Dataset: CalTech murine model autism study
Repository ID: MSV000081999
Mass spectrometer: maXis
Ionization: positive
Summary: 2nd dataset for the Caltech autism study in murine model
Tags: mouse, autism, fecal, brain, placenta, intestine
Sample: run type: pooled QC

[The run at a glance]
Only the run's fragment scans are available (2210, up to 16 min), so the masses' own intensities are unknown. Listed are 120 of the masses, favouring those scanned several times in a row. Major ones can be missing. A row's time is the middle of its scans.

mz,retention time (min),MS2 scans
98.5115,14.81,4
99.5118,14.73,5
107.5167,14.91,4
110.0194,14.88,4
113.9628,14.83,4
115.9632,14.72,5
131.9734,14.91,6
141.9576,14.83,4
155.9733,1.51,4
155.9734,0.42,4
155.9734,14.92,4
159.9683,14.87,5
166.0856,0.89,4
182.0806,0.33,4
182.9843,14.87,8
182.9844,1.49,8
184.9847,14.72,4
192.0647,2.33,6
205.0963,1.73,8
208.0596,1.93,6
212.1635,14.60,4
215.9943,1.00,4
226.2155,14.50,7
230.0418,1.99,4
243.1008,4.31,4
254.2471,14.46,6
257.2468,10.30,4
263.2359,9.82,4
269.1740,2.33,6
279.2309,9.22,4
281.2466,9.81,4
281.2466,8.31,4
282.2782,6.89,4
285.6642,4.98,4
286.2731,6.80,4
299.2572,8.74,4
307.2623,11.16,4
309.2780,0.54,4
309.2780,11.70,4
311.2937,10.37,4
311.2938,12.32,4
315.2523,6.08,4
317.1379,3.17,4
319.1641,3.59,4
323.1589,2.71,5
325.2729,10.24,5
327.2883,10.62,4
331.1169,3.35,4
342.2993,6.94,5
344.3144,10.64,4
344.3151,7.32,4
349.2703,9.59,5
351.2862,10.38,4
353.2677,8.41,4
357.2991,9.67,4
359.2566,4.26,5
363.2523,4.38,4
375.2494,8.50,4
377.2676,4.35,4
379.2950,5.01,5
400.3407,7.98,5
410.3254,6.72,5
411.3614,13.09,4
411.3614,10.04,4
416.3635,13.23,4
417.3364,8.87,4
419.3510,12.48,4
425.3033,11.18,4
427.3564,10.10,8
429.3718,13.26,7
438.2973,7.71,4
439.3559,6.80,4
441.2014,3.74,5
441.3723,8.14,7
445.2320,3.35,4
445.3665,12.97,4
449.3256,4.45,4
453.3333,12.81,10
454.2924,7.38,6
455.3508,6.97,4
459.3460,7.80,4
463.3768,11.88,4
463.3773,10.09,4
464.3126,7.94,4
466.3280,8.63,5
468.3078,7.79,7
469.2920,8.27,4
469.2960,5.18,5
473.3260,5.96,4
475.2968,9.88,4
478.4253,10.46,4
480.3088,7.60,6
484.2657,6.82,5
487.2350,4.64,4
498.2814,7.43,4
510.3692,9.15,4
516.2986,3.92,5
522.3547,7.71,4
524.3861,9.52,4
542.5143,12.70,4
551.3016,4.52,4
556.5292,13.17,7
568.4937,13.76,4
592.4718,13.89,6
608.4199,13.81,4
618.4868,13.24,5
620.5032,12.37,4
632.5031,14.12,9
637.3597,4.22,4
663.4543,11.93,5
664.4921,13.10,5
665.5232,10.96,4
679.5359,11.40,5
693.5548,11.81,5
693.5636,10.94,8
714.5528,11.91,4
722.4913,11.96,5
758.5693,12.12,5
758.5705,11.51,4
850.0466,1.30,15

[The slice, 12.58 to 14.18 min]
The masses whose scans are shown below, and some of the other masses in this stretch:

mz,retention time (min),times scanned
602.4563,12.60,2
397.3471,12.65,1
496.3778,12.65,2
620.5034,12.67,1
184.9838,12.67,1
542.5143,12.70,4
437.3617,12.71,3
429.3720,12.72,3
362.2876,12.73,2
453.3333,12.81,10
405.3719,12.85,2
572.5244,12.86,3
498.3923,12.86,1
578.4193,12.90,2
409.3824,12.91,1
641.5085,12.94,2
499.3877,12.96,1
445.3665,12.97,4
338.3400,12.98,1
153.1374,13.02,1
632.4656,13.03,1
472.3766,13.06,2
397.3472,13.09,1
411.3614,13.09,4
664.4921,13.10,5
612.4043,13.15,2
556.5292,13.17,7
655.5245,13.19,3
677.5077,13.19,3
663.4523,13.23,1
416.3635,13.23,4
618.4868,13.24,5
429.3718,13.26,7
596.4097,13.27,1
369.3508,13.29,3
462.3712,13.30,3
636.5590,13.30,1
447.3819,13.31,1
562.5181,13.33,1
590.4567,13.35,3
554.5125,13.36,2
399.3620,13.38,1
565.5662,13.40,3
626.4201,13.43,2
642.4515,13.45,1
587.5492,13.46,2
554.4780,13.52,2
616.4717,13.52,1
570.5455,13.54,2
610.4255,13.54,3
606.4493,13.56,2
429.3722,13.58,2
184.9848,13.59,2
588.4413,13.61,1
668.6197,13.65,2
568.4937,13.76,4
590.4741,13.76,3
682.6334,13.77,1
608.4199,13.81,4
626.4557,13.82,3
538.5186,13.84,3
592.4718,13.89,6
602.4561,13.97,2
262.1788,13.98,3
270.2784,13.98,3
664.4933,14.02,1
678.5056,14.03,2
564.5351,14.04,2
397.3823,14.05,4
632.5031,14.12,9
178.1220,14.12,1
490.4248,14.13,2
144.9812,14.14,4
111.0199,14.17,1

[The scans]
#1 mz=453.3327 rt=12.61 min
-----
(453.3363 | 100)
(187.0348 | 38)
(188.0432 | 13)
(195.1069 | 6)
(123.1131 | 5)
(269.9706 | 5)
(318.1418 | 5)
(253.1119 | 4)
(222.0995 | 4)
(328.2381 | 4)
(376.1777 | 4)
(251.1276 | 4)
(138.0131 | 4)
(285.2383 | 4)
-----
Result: Best ion formula, uncertain: C30H45O3+. This scan alone may not settle the call.

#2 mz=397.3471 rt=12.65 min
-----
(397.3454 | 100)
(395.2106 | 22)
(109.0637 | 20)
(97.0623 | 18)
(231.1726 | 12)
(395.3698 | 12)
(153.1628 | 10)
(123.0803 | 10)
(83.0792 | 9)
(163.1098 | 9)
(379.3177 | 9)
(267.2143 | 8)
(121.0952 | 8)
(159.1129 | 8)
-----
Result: Best ion formula, uncertain: C28H45O+. This scan alone may not settle the call.

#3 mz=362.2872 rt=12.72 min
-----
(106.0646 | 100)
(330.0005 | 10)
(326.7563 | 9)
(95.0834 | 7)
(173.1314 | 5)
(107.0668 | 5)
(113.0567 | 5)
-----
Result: By mass alone: 173.1314 C13H17+, 106.0646 C7H8N+.

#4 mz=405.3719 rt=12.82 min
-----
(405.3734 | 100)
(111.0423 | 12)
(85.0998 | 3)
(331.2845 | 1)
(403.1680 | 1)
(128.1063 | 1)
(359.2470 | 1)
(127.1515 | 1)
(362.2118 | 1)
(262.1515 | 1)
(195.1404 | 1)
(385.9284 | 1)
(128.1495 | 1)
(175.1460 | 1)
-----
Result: Best ion formula, uncertain: C27H49O2+. This scan alone may not settle the call.

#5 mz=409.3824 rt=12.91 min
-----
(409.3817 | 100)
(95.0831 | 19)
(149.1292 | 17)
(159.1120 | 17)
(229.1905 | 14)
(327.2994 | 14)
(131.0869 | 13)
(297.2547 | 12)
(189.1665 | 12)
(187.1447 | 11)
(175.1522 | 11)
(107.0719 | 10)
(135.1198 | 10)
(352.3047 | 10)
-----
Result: Best ion formula, uncertain: C30H49+. This scan alone may not settle the call.

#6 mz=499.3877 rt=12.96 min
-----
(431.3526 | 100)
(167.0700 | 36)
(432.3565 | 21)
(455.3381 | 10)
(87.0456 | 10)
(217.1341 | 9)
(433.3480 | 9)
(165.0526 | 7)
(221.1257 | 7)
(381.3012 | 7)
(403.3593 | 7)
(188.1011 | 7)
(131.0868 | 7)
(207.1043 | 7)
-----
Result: By mass alone: 167.0700 C9H11O3+.

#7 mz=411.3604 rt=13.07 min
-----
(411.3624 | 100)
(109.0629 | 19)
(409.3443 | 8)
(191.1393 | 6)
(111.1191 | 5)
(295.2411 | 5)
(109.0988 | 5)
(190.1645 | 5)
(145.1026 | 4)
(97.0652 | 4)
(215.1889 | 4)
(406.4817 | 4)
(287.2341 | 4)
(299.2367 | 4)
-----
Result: Best ion formula, uncertain: C29H47O+.

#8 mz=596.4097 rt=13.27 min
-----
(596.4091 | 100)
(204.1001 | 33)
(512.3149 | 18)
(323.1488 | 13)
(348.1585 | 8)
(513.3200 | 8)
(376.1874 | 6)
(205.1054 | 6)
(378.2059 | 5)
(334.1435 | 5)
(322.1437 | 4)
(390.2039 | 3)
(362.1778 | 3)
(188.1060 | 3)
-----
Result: Candidate ion formulas, none certain: C40H54NO3+ 0.15.

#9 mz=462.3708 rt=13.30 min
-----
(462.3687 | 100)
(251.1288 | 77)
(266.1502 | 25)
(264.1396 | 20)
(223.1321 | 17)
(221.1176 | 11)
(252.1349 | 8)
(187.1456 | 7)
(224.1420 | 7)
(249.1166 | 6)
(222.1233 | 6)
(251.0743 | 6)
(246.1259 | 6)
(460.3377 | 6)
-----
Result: Candidate ion formulas, none certain: C25H53NO4P+ 0.20.

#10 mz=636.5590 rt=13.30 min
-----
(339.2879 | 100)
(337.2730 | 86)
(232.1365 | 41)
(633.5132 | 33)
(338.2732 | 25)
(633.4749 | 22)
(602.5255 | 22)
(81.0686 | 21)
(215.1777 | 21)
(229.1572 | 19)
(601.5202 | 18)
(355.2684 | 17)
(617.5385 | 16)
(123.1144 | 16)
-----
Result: Losses from the precursor: H2O + NH3 to 601.5202.

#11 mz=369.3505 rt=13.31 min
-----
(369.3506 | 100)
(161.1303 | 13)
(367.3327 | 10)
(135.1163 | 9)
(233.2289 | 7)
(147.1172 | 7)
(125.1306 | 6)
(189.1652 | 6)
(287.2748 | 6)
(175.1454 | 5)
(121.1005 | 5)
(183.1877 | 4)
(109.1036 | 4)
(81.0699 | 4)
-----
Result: The ion is C27H45+.

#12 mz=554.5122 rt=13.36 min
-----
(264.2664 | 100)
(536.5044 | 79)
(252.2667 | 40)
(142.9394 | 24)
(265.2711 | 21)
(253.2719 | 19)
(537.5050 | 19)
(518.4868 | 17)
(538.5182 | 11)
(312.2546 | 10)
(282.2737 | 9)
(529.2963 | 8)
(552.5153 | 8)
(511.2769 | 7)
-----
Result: The ion is C34H68NO4+. This scan alone may not settle the call.

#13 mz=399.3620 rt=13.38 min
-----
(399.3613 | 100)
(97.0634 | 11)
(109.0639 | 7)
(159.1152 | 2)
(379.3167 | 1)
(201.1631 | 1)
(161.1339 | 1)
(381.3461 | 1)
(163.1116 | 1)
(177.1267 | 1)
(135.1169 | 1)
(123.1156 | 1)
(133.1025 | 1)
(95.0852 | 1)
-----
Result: Likely formula C28H46O ([M+H]+, ion C28H47O+). Confidence 0.92. Likely class: Steroids and steroid derivatives. This scan alone may not settle the call.
Chance of each structure for C28H46O [M+H]+: 43% campest-4-en-3-one, CC(C)C(C)CCC(C)C1CCC2C3CCC4=CC(=O)CCC4(C)C3CCC12C | 9% CCC(C)CCCC(C)C1CCC2C3CCC4=CC(=O)CCC4(C)C3CCC12C | 4% CCC(CCCC1CCC2C3CCC4=CC(=O)CCC4(C)C3CCC12C)C(C)C | 4% CC(C)CCCC(C)C1CCC2C3C(C)CC4=CC(=O)CCC4(C)C3CCC12C | 4% CC(C)CCCC(C)C1CCC2C3CC(C)C4=CC(=O)CCC4(C)C3CCC12C | 36% something else
Peak assignments: 95.0852: C7H11+ | 97.0634: C6H9O+ | 109.0639: C7H9O+ | 123.1156: C9H15+ | 135.1169: C10H15+ | 159.1152: C12H15+ | 163.1116: C11H15O+ | 177.1267: C12H17O+ | 201.1631: C15H21+ | 399.3613: precursor

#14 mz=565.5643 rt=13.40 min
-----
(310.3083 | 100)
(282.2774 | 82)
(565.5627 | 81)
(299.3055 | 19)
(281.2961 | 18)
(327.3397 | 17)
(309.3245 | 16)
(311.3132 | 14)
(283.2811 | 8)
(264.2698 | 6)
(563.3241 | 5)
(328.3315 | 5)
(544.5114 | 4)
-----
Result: [M+H]+ of C36H72N2O2; probably N-[2-(hexadecanoylamino)ethyl]octadecanamide, CCCCCCCCCCCCCCCCCC(=O)NCCNC(=O)CCCCCCCCCCCCCCC or a near isomer. Confidence 0.73. Likely class: Fatty Acyls. This scan alone may not settle the call.
Peak assignments: 282.2774: C18H36NO+ | 299.3055: C18H39N2O+ | 309.3245: C20H41N2+ | 310.3083: C20H40NO+ | 565.5627: precursor

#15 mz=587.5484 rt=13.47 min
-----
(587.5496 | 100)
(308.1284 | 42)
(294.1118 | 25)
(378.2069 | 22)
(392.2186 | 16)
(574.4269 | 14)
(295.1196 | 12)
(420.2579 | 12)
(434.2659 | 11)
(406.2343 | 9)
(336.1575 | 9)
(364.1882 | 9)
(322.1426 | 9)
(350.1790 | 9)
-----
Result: Comes out with scan 14, and the two masses fit one molecule, C36H72N2O2, as [M+H]+ there and [M+Na]+ here. The ion is then C36H72N2NaO2+.

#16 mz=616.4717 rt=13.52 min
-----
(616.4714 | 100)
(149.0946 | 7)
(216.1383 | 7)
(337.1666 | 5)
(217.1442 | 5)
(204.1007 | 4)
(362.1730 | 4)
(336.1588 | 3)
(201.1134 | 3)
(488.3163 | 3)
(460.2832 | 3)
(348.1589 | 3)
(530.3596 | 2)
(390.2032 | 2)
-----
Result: Candidate ion formulas, none certain: C41H62NO3+ 0.34.

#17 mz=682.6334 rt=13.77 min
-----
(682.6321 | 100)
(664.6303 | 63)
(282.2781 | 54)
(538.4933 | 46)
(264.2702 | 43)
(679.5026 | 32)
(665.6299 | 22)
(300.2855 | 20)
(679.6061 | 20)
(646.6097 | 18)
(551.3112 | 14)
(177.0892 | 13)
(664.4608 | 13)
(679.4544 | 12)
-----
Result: Best ion formula, uncertain: C42H84NO5+.

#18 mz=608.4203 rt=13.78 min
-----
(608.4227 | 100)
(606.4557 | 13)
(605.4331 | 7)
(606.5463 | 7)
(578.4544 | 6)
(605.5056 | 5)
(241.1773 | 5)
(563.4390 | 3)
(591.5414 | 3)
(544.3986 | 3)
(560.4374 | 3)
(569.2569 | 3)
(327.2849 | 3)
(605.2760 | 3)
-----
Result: Unknown.

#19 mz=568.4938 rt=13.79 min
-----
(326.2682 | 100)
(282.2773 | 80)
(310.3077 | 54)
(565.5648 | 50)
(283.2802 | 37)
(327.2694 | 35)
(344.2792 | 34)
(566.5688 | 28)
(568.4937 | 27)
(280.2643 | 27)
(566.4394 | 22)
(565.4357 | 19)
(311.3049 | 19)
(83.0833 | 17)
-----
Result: The ion is C34H66NO5+. This scan alone may not settle the call.

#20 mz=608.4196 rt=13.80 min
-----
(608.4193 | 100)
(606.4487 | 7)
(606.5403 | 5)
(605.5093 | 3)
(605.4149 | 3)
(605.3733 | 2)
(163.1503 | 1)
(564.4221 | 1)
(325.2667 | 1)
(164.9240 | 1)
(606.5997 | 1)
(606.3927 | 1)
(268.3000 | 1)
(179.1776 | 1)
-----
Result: Best ion formula, uncertain: C36H60NNaO3P+. This ion alone may not settle the call.

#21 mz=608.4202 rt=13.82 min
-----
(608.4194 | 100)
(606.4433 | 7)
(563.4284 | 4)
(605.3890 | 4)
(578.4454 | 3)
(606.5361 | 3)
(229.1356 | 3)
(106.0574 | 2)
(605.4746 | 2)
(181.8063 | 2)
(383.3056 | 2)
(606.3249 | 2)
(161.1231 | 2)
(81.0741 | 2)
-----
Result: Best ion formula, uncertain: C36H60NNaO3P+. This ion alone may not settle the call.

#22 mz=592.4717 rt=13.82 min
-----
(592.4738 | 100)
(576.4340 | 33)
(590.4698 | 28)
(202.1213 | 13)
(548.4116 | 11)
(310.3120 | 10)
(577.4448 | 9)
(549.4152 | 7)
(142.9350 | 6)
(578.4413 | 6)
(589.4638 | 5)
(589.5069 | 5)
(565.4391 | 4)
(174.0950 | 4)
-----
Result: No annotation.

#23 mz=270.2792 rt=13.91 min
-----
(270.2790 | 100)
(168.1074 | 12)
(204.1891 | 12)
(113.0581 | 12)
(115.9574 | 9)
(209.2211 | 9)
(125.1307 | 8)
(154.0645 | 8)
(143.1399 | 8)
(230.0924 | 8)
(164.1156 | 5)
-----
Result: Best ion formula, uncertain: C17H36NO+. This scan alone may not settle the call.

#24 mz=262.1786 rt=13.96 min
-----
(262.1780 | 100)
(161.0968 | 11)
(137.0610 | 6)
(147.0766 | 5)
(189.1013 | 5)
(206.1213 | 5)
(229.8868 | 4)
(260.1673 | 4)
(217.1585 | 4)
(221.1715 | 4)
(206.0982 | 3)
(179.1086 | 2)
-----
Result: Best ion formula, uncertain: C16H24NO2+. This scan alone may not settle the call.

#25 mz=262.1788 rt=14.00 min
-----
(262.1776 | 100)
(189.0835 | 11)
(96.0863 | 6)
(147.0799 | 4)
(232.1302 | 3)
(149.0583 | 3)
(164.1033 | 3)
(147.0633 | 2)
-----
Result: Best ion formula, uncertain: C16H24NO2+. This scan alone may not settle the call.

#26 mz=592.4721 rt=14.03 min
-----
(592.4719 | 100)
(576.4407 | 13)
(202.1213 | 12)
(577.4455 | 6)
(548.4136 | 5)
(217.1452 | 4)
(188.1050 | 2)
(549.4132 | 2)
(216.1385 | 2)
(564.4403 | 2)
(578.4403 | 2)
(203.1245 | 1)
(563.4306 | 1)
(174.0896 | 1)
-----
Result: Candidate ion formulas, none certain: C39H62NO3+ 0.51. If C39H62NO3+: fragments: 576.4407 C38H58NO3+, 564.4403 C37H58NO3+, 202.1213 C13H16NO+, 174.0896 C11H12NO+. Losses from the precursor: C2H4 to 564.4403.

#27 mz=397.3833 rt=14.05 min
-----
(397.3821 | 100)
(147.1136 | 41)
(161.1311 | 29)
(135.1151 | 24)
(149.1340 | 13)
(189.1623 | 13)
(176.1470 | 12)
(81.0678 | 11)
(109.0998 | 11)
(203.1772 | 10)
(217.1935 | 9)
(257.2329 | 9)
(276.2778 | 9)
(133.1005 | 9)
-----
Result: The ion is C29H49+. This scan alone may not settle the call.

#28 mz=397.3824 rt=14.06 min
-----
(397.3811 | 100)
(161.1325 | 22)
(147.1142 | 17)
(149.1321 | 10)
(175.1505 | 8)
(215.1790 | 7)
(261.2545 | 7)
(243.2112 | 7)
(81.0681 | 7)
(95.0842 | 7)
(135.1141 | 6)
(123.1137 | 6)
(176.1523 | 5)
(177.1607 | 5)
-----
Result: The ion is C29H49+.

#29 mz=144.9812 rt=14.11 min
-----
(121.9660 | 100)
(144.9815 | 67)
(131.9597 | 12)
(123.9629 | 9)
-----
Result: Reads as inorganic or metal-containing ion. Confidence 0.80.

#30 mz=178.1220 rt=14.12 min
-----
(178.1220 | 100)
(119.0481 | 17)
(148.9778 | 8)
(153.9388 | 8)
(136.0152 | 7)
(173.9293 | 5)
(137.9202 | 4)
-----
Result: Best ion formula, uncertain: C11H16NO+.

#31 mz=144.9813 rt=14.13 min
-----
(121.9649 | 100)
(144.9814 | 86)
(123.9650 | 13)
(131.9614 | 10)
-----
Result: Reads as inorganic or metal-containing ion. Confidence 0.80.

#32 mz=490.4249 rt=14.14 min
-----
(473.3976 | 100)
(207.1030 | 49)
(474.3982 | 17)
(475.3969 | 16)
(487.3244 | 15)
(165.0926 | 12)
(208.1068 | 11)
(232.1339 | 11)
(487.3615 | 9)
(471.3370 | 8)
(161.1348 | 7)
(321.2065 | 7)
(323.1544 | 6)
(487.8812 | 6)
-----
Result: Tentatively alpha-TOCHOPHERYL ACETATE, CC(=O)Oc1c(C)c(C)c2c(c1C)CCC(C)(CCCC(C)CCCC(C)CCCC(C)C)O2 or a related isomer (C31H52O3, [M+NH4]+).

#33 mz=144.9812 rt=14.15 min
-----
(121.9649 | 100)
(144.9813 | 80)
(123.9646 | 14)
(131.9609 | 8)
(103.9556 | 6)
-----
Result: Reads as inorganic or metal-containing ion. Confidence 0.80.

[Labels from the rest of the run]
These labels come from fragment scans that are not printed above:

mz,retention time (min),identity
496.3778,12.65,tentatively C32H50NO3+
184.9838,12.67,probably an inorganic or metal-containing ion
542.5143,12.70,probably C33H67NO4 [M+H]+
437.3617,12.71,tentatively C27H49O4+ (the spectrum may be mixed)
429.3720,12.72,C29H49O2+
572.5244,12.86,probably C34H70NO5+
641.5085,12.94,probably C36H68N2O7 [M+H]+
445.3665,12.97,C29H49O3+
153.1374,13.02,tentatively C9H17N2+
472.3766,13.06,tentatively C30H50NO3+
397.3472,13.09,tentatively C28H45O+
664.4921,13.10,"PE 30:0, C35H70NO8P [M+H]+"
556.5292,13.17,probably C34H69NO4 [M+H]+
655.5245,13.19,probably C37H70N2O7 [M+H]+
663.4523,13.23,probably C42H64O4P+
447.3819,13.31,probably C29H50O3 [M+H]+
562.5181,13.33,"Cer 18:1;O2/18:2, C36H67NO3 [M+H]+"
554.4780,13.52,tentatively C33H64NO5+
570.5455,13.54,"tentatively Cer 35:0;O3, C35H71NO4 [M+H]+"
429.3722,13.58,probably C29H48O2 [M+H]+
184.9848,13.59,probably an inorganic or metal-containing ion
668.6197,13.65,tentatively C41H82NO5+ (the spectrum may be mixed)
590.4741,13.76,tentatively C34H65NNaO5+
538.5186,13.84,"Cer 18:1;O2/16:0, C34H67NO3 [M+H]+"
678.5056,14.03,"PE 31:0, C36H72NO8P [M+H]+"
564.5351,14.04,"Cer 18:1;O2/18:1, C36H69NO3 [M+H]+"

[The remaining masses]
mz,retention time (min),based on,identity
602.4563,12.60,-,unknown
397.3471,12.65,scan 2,tentatively C28H45O+
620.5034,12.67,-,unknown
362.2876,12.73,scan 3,unknown
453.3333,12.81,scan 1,tentatively C30H45O3+
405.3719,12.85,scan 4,tentatively C27H49O2+
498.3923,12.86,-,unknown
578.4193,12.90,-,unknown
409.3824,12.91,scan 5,tentatively C30H49+
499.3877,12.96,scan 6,unknown
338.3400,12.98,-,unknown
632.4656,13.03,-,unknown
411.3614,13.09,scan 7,tentatively C29H47O+
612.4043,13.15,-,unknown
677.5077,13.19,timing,probably [M+Na]+ of the molecule that gives 655.5245 (C37H70N2O7)
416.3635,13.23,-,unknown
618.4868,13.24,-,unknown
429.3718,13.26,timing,probably [M+H-H2O]+ of the molecule that gives 447.3819 (C29H50O3)
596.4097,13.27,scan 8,unknown
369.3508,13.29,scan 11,probably C27H45+
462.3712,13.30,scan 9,unknown
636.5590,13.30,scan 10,unknown
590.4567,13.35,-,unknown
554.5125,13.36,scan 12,probably C34H68NO4+
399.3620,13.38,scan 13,probably C28H46O [M+H]+
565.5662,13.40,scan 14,"likely N-[2-(hexadecanoylamino)ethyl]octadecanamide or an isomer, C36H72N2O2 [M+H]+, usually a lab contaminant"
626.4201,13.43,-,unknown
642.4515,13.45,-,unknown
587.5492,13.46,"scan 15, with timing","probably [M+Na]+ of the molecule that gives 565.5662 (likely N-[2-(hexadecanoylamino)ethyl]octadecanamide or an isomer), usually a lab contaminant"
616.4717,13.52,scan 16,unknown
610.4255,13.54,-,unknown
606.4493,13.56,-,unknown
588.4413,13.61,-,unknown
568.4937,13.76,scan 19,probably C34H66NO5+
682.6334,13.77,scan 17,tentatively C42H84NO5+
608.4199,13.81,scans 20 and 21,tentatively C36H60NNaO3P+
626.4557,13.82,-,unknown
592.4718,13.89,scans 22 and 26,unknown
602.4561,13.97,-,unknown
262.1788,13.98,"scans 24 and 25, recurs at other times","tentatively C16H24NO2+ (perhaps background, or a peak's tail)"
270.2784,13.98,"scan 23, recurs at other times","tentatively C17H36NO+ (perhaps background, or a peak's tail)"
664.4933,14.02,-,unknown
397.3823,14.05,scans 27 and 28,probably C29H49+
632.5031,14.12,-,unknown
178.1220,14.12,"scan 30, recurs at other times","tentatively C11H16NO+ (perhaps background, or a peak's tail)"
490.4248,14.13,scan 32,"tentatively alpha-TOCHOPHERYL ACETATE or an isomer, C31H52O3 [M+NH4]+"
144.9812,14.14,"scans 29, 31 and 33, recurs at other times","probably an inorganic or metal-containing ion (perhaps background, or a peak's tail)"
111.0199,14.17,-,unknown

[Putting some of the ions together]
- At 13.19 min, 2 masses probably come from one molecule, C37H70N2O7: 655.5245 [M+H]+ and 677.5077 [M+Na]+.
- At 13.31 min, 2 masses probably come from one molecule, C29H50O3: 447.3819 [M+H]+ and 429.3718 [M+H-H2O]+.
- At 13.40 min, 2 masses probably come from one molecule, likely N-[2-(hexadecanoylamino)ethyl]octadecanamide or an isomer (C36H72N2O2), usually a lab contaminant: 565.5662 [M+H]+ and 587.5492 [M+Na]+.